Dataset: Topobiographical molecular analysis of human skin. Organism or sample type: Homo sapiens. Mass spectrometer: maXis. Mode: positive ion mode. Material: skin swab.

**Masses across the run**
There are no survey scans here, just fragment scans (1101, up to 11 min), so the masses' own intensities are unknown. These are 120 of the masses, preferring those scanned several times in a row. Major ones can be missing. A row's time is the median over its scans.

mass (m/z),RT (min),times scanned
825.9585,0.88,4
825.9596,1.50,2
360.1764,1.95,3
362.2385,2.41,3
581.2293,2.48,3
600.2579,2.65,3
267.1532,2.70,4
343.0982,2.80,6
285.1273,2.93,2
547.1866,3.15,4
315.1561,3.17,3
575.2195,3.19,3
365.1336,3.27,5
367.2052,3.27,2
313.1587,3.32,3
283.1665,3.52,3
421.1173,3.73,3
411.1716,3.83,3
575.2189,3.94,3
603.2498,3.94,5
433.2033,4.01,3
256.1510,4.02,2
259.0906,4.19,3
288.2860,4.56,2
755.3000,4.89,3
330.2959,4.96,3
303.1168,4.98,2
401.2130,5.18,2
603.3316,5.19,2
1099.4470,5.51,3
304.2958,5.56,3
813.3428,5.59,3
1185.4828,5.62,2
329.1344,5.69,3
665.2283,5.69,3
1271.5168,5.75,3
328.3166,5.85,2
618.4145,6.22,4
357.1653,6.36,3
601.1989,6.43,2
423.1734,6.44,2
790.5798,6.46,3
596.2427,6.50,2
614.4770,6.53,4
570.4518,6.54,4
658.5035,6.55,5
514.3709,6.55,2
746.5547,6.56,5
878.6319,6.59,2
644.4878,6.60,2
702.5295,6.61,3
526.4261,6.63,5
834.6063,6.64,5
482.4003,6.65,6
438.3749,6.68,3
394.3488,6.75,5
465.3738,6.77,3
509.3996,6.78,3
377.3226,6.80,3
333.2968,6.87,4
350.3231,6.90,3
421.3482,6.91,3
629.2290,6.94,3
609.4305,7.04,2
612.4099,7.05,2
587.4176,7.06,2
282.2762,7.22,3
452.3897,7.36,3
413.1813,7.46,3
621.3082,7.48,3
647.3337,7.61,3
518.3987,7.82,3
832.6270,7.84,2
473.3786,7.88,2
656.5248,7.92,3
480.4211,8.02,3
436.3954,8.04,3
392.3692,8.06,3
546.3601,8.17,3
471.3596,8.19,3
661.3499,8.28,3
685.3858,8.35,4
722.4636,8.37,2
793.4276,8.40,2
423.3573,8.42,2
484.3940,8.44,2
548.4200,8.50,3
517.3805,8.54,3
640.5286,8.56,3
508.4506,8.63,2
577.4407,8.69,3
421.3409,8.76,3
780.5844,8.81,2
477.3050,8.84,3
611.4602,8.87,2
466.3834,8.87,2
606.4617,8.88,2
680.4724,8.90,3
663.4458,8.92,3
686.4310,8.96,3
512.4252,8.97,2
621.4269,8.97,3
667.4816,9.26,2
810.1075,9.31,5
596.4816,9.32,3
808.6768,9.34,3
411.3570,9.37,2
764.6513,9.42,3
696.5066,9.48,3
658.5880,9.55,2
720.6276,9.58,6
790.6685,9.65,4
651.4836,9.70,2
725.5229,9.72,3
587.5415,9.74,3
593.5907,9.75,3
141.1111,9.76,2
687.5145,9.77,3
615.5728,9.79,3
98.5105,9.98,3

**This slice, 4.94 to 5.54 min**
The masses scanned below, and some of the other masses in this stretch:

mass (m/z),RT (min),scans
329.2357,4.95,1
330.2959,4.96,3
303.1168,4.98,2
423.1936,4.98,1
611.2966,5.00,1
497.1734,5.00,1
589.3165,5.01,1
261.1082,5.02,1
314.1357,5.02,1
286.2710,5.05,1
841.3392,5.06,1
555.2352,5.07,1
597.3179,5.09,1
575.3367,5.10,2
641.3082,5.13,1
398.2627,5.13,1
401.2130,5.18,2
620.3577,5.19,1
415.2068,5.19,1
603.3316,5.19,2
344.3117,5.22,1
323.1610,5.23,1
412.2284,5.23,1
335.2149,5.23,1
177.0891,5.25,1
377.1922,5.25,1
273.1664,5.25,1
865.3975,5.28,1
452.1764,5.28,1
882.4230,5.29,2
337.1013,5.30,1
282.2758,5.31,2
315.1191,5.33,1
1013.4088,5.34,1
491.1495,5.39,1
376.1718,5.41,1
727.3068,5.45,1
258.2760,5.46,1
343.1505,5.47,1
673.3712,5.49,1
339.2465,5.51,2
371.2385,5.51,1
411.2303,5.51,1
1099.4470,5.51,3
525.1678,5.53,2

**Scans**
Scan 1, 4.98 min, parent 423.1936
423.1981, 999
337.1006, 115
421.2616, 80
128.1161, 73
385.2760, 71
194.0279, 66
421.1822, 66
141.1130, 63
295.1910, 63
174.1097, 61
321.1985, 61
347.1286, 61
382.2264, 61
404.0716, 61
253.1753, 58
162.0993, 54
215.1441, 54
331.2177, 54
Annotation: Tentative composition C20H32NaO8+. This ion alone may not settle the call.

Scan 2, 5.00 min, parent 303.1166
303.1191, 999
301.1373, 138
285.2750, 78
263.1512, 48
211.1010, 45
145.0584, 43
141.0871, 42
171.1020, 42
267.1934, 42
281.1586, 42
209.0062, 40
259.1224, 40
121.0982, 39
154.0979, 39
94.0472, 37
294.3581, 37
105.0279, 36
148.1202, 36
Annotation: Tentative composition C15H20NaO5+. This ion alone may not settle the call.

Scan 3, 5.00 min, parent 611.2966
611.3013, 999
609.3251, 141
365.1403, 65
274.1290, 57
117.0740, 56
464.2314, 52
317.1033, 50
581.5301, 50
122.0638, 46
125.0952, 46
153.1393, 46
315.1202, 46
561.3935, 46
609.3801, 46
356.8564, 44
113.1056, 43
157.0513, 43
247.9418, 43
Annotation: Composition C29H48NaO12+; not identified further. This ion alone may not settle the call.

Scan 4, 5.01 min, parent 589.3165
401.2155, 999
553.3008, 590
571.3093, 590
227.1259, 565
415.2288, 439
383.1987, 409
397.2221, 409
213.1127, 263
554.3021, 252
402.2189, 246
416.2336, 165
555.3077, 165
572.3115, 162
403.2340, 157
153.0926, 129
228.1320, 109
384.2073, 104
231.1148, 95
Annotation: Tentative composition C29H49O12+.
Fragment ions:
  571.3093 C29H47O11+ loss of H2O
  553.3008 C29H45O10+ loss of 2 H2O
  415.2288 C21H35O8+ loss of C8H14O4
  403.2340 C20H35O8+ loss of C9H14O4
  401.2155 C20H33O8+ loss of C9H16O4
  397.2221 C21H33O7+ loss of C8H16O5
  231.1148 C18H15+
  227.1259 C12H19O4+
  213.1127 C11H17O4+

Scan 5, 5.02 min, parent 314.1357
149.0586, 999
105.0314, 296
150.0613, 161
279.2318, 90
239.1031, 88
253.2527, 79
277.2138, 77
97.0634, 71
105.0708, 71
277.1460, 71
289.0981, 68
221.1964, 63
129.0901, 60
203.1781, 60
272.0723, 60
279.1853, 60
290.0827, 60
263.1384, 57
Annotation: Tentative composition C18H20NO4+. This scan alone may not settle the call. (p = 0.83).
Fragment ions:
  239.1031 C16H15O2+ loss of C2H5NO2
  149.0586 C9H9O2+ loss of C9H11NO2
  129.0901 C7H13O2+ loss of C11H7NO2
  105.0708 C8H9+
  105.0314 C7H5O+
  97.0634 C6H9O+

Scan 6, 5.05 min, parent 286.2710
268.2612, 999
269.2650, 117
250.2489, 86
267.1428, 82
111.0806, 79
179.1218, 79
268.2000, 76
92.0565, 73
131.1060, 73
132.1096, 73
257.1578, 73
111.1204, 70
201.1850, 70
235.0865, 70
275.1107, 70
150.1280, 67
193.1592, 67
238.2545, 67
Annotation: Likely formula C17H35NO2 ([M+H]+, ion C17H36NO2+). This scan alone may not settle the call. (p = 0.71).
Fragment ions:
  268.2612 C17H34NO+ loss of H2O
  250.2489 C17H32N+ loss of 2 H2O
  201.1850 C12H25O2+ loss of C5H11N
  150.1280 C10H16N+
  131.1060 C7H15O2+ loss of C10H21N
  111.0806 C7H11O+

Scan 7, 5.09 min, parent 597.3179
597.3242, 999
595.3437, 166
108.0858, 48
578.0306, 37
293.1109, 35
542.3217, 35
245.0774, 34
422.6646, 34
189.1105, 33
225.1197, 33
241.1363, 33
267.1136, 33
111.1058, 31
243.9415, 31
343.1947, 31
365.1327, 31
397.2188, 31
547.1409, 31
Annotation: Composition C29H50NaO11+; not identified further. This ion alone may not settle the call.

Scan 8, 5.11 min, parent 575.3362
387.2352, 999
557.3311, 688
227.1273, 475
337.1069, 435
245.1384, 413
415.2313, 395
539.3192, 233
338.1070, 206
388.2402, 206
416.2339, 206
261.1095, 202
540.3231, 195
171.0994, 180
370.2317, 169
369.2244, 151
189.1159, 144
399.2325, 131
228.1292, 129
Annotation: Tentative composition C29H51O11+. This scan alone may not settle the call. (p = 0.67).
Fragment ions:
  557.3311 C29H49O10+ loss of H2O
  539.3192 C29H47O9+ loss of 2 H2O
  415.2313 C21H35O8+ loss of C8H16O3
  399.2325 C21H35O7+ loss of C8H16O4
  387.2352 C20H35O7+ loss of C9H16O4
  369.2244 C20H33O6+
  261.1095 C15H17O4+
  245.1384 C12H21O5+
  227.1273 C12H19O4+
  171.0994 C9H15O3+

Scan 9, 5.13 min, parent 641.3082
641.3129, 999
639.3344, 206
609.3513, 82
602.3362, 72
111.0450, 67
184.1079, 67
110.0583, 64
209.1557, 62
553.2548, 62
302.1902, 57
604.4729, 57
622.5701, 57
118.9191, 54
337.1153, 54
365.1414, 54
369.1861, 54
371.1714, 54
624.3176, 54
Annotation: Tentative composition C30H50NaO13+. This ion alone may not settle the call.

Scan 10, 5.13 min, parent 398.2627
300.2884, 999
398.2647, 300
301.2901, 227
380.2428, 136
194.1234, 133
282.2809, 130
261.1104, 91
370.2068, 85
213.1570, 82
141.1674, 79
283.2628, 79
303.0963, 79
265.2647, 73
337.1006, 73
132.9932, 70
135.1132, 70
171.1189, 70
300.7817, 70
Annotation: Likely the lipid SPBP 18:0;O3 (C18H40NO6P, [M+H]+). (p = 0.83).
Fragment ions:
  398.2647 C18H41NO6P+ precursor
  300.2884 C18H38NO2+ loss of H3PO4

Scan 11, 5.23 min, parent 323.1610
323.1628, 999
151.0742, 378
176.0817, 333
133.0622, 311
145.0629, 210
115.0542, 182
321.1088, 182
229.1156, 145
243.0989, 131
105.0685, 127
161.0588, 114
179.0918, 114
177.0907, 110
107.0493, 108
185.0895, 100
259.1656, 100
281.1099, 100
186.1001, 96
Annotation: Tentative composition C21H23O3+. This scan alone may not settle the call. (p = 0.80).
Fragment ions:
  323.1628 C21H23O3+ precursor
  243.0989 C15H15O3+ loss of C6H8
  177.0907 C11H13O2+ loss of C10H10O
  161.0588 C10H9O2+ loss of C11H14O
  151.0742 C9H11O2+ loss of C12H12O
  145.0629 C10H9O+ loss of C11H14O2
  133.0622 C9H9O+ loss of C12H14O2
  115.0542 C9H7+
  107.0493 C7H7O+
  105.0685 C8H9+

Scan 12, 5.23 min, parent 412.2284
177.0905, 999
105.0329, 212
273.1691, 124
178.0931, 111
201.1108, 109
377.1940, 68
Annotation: Likely formula C21H30O7 ([M+NH4]+, ion C21H34NO7+). (p = 0.78).
Fragment ions:
  377.1940 C21H29O6+ loss of H2O + NH3
  273.1691 C14H25O5+ loss of C7H9NO2
  201.1108 C10H17O4+
  177.0905 C11H13O2+
  105.0329 C7H5O+

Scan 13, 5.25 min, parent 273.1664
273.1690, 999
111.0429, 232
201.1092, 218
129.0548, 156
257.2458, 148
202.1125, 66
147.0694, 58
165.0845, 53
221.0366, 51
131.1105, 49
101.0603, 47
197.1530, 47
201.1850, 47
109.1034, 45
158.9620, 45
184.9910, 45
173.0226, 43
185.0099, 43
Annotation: Tentative composition C14H25O5+. This scan alone may not settle the call.

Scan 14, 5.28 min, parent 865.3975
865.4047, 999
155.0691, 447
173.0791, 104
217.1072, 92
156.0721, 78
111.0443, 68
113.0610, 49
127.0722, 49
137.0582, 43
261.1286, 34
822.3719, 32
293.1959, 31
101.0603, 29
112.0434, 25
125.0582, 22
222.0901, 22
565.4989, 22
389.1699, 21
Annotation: Tentative composition C40H65O20+. This ion alone may not settle the call. (p = 0.61).
Fragment ions:
  865.4047 C40H65O20+ precursor
  389.1699 C25H25O4+
  293.1959 C14H29O6+
  261.1286 C19H17O+
  217.1072 C10H17O5+
  173.0791 C8H13O4+
  155.0691 C8H11O3+
  137.0582 C8H9O2+
  125.0582 C7H9O2+
  113.0610 C6H9O2+
  111.0443 C6H7O2+
  101.0603 C5H9O2+

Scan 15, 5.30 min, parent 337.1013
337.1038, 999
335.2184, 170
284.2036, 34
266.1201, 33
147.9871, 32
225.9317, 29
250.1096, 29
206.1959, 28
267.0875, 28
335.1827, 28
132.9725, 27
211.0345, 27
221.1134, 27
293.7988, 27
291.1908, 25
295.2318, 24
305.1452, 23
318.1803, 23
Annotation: Tentative composition C18H18NaO5+. This ion alone may not settle the call.

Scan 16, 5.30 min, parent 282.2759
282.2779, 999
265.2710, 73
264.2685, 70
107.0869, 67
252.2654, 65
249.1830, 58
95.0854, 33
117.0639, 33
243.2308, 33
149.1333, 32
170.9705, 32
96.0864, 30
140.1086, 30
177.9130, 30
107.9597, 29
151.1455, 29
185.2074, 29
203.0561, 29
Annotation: Tentative composition C18H36NO+. This scan alone may not settle the call.

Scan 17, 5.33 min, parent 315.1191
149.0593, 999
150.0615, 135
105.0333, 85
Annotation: Likely Diethylene glycol dibenzoate, O=C(OCCOCCOC(=O)c1ccccc1)c1ccccc1 (C18H18O5, [M+H]+). This scan alone may not settle the call. (p = 0.70).
Candidates for C18H18O5 [M+H]+, with the chance of each:
  Diethylene glycol dibenzoate, O=C(OCCOCCOC(=O)c1ccccc1)c1ccccc1 70%
  other 30%
Fragment ions:
  149.0593 C9H9O2+ loss of C9H10O3
  105.0333 C7H5O+ benzoyl

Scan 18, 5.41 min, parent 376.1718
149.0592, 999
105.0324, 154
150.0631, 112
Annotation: Likely Triethylene glycol dibenzoate, O=C(OCCOCCOCCOC(=O)c1ccccc1)c1ccccc1 (C20H22O6, [M+NH4]+). This scan alone may not settle the call. (p = 0.80).
Candidates for C20H22O6 [M+NH4]+, with the chance of each:
  Triethylene glycol dibenzoate, O=C(OCCOCCOCCOC(=O)c1ccccc1)c1ccccc1 80%
  other 20%
Fragment ions:
  149.0592 C9H9O2+
  105.0324 C7H5O+ benzoyl

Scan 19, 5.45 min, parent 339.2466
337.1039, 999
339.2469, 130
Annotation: Tentative composition C18H36NaO4+. This scan alone may not settle the call. Some main peaks are unassigned, so the spectrum may be mixed.

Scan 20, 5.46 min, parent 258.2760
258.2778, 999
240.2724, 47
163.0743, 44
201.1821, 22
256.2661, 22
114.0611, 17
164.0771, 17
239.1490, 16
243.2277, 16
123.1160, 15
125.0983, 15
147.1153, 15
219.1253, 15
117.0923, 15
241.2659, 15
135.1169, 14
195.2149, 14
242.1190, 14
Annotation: Tentative composition C16H36NO+. This scan alone may not settle the call.

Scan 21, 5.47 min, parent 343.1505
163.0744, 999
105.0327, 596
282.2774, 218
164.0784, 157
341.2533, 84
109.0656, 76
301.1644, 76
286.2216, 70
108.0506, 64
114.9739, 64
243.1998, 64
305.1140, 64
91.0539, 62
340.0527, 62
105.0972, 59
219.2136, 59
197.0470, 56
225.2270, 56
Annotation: [M+H]+ of C20H22O5; a weak lead is Di(propylene glycol) dibenzoate, CC(COCC(C)OC(=O)c1ccccc1)OC(=O)c1ccccc1 or something close to it. This scan alone may not settle the call. (p = 0.66).
Candidates for C20H22O5 [M+H]+, with the chance of each:
  Di(propylene glycol) dibenzoate, CC(COCC(C)OC(=O)c1ccccc1)OC(=O)c1ccccc1 41%
  2-(2-benzoyloxypropoxy)propyl benzoate, CC(COC(=O)c1ccccc1)OCC(C)OC(=O)c1ccccc1 7%
  3-(3-benzoyloxypropoxy)propyl benzoate, O=C(OCCCOCCCOC(=O)c1ccccc1)c1ccccc1 7%
  other 45%
Fragment ions:
  163.0744 C10H11O2+ loss of C10H12O3
  109.0656 C7H9O+
  105.0327 C7H5O+
  91.0539 C7H7+

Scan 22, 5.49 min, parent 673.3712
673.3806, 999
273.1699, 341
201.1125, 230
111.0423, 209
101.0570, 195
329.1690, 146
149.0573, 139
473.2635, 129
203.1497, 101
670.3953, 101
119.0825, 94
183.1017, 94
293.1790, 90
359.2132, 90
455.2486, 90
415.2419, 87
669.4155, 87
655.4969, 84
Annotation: Tentative composition C34H57O13+. This scan alone may not settle the call.

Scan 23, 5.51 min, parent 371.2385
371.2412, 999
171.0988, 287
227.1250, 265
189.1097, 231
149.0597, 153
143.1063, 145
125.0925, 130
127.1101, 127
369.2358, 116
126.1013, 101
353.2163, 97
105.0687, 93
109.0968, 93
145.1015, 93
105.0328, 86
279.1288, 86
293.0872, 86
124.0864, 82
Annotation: Tentative composition C20H35O6+. This scan alone may not settle the call. (p = 0.65).
Fragment ions:
  227.1250 C12H19O4+ loss of C8H16O2
  189.1097 C9H17O4+ loss of C11H18O2
  171.0988 C9H15O3+
  149.0597 C9H9O2+
  145.1015 C11H13+
  143.1063 C8H15O2+
  127.1101 C8H15O+
  105.0687 C8H9+
  105.0328 C7H5O+

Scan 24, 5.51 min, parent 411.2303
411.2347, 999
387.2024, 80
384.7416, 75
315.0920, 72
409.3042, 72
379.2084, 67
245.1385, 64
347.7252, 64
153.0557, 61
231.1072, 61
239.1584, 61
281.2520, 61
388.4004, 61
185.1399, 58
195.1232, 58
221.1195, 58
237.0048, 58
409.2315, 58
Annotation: Tentative composition C20H36NaO7+. This ion alone may not settle the call.

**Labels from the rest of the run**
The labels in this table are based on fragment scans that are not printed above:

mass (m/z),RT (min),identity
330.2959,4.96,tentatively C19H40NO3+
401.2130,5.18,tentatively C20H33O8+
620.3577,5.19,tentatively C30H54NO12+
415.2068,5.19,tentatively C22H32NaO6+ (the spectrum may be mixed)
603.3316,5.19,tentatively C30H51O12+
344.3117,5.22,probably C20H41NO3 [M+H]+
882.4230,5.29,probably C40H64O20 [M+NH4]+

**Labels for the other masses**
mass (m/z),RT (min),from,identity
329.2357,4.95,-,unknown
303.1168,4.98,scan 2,tentatively C15H20NaO5+
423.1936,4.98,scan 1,tentatively C20H32NaO8+
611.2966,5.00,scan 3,probably C29H48NaO12+
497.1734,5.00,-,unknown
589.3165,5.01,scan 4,tentatively C29H49O12+
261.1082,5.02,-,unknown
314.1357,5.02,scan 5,tentatively C18H20NO4+
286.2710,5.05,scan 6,probably C17H35NO2 [M+H]+
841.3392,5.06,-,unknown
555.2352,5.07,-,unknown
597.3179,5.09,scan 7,probably C29H50NaO11+
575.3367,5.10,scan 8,tentatively C29H51O11+
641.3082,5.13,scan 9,tentatively C30H50NaO13+
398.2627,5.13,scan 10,"likely SPBP 18:0;O3, C18H40NO6P [M+H]+"
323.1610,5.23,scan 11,tentatively C21H23O3+
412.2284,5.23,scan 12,probably C21H30O7 [M+NH4]+
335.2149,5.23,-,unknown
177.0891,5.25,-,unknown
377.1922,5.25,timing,probably [M+H-H2O]+ of the molecule that gives 412.2284 (C21H30O7)
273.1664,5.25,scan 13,tentatively C14H25O5+
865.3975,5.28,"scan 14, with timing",probably [M+H]+ of the molecule that gives 882.4230 (C40H64O20)
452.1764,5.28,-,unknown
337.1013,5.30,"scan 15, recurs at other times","tentatively C18H18NaO5+ (perhaps background, or a peak's tail)"
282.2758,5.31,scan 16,tentatively C18H36NO+
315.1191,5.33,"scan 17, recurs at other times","likely Diethylene glycol dibenzoate, C18H18O5 [M+H]+, usually a lab contaminant (perhaps background, or a peak's tail)"
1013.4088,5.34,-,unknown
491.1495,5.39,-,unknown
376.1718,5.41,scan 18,"likely Triethylene glycol dibenzoate, C20H22O6 [M+NH4]+, usually a lab contaminant"
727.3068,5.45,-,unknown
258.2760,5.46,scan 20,tentatively C16H36NO+
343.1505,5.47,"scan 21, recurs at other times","tentatively Di(propylene glycol) dibenzoate or an isomer, C20H22O5 [M+H]+, usually a lab contaminant (perhaps background, or a peak's tail)"
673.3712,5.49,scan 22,tentatively C34H57O13+
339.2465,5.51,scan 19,tentatively C18H36NaO4+ (the spectrum may be mixed)
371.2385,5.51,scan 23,tentatively C20H35O6+
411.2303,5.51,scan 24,tentatively C20H36NaO7+
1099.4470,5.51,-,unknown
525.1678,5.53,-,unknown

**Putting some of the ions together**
- At 5.23 min, 2 masses probably come from one molecule, C21H30O7: 412.2284 [M+NH4]+ and 377.1922 [M+H-H2O]+.
- At 5.29 min, 2 masses probably come from one molecule, C40H64O20: 882.4230 [M+NH4]+ and 865.3975 [M+H]+.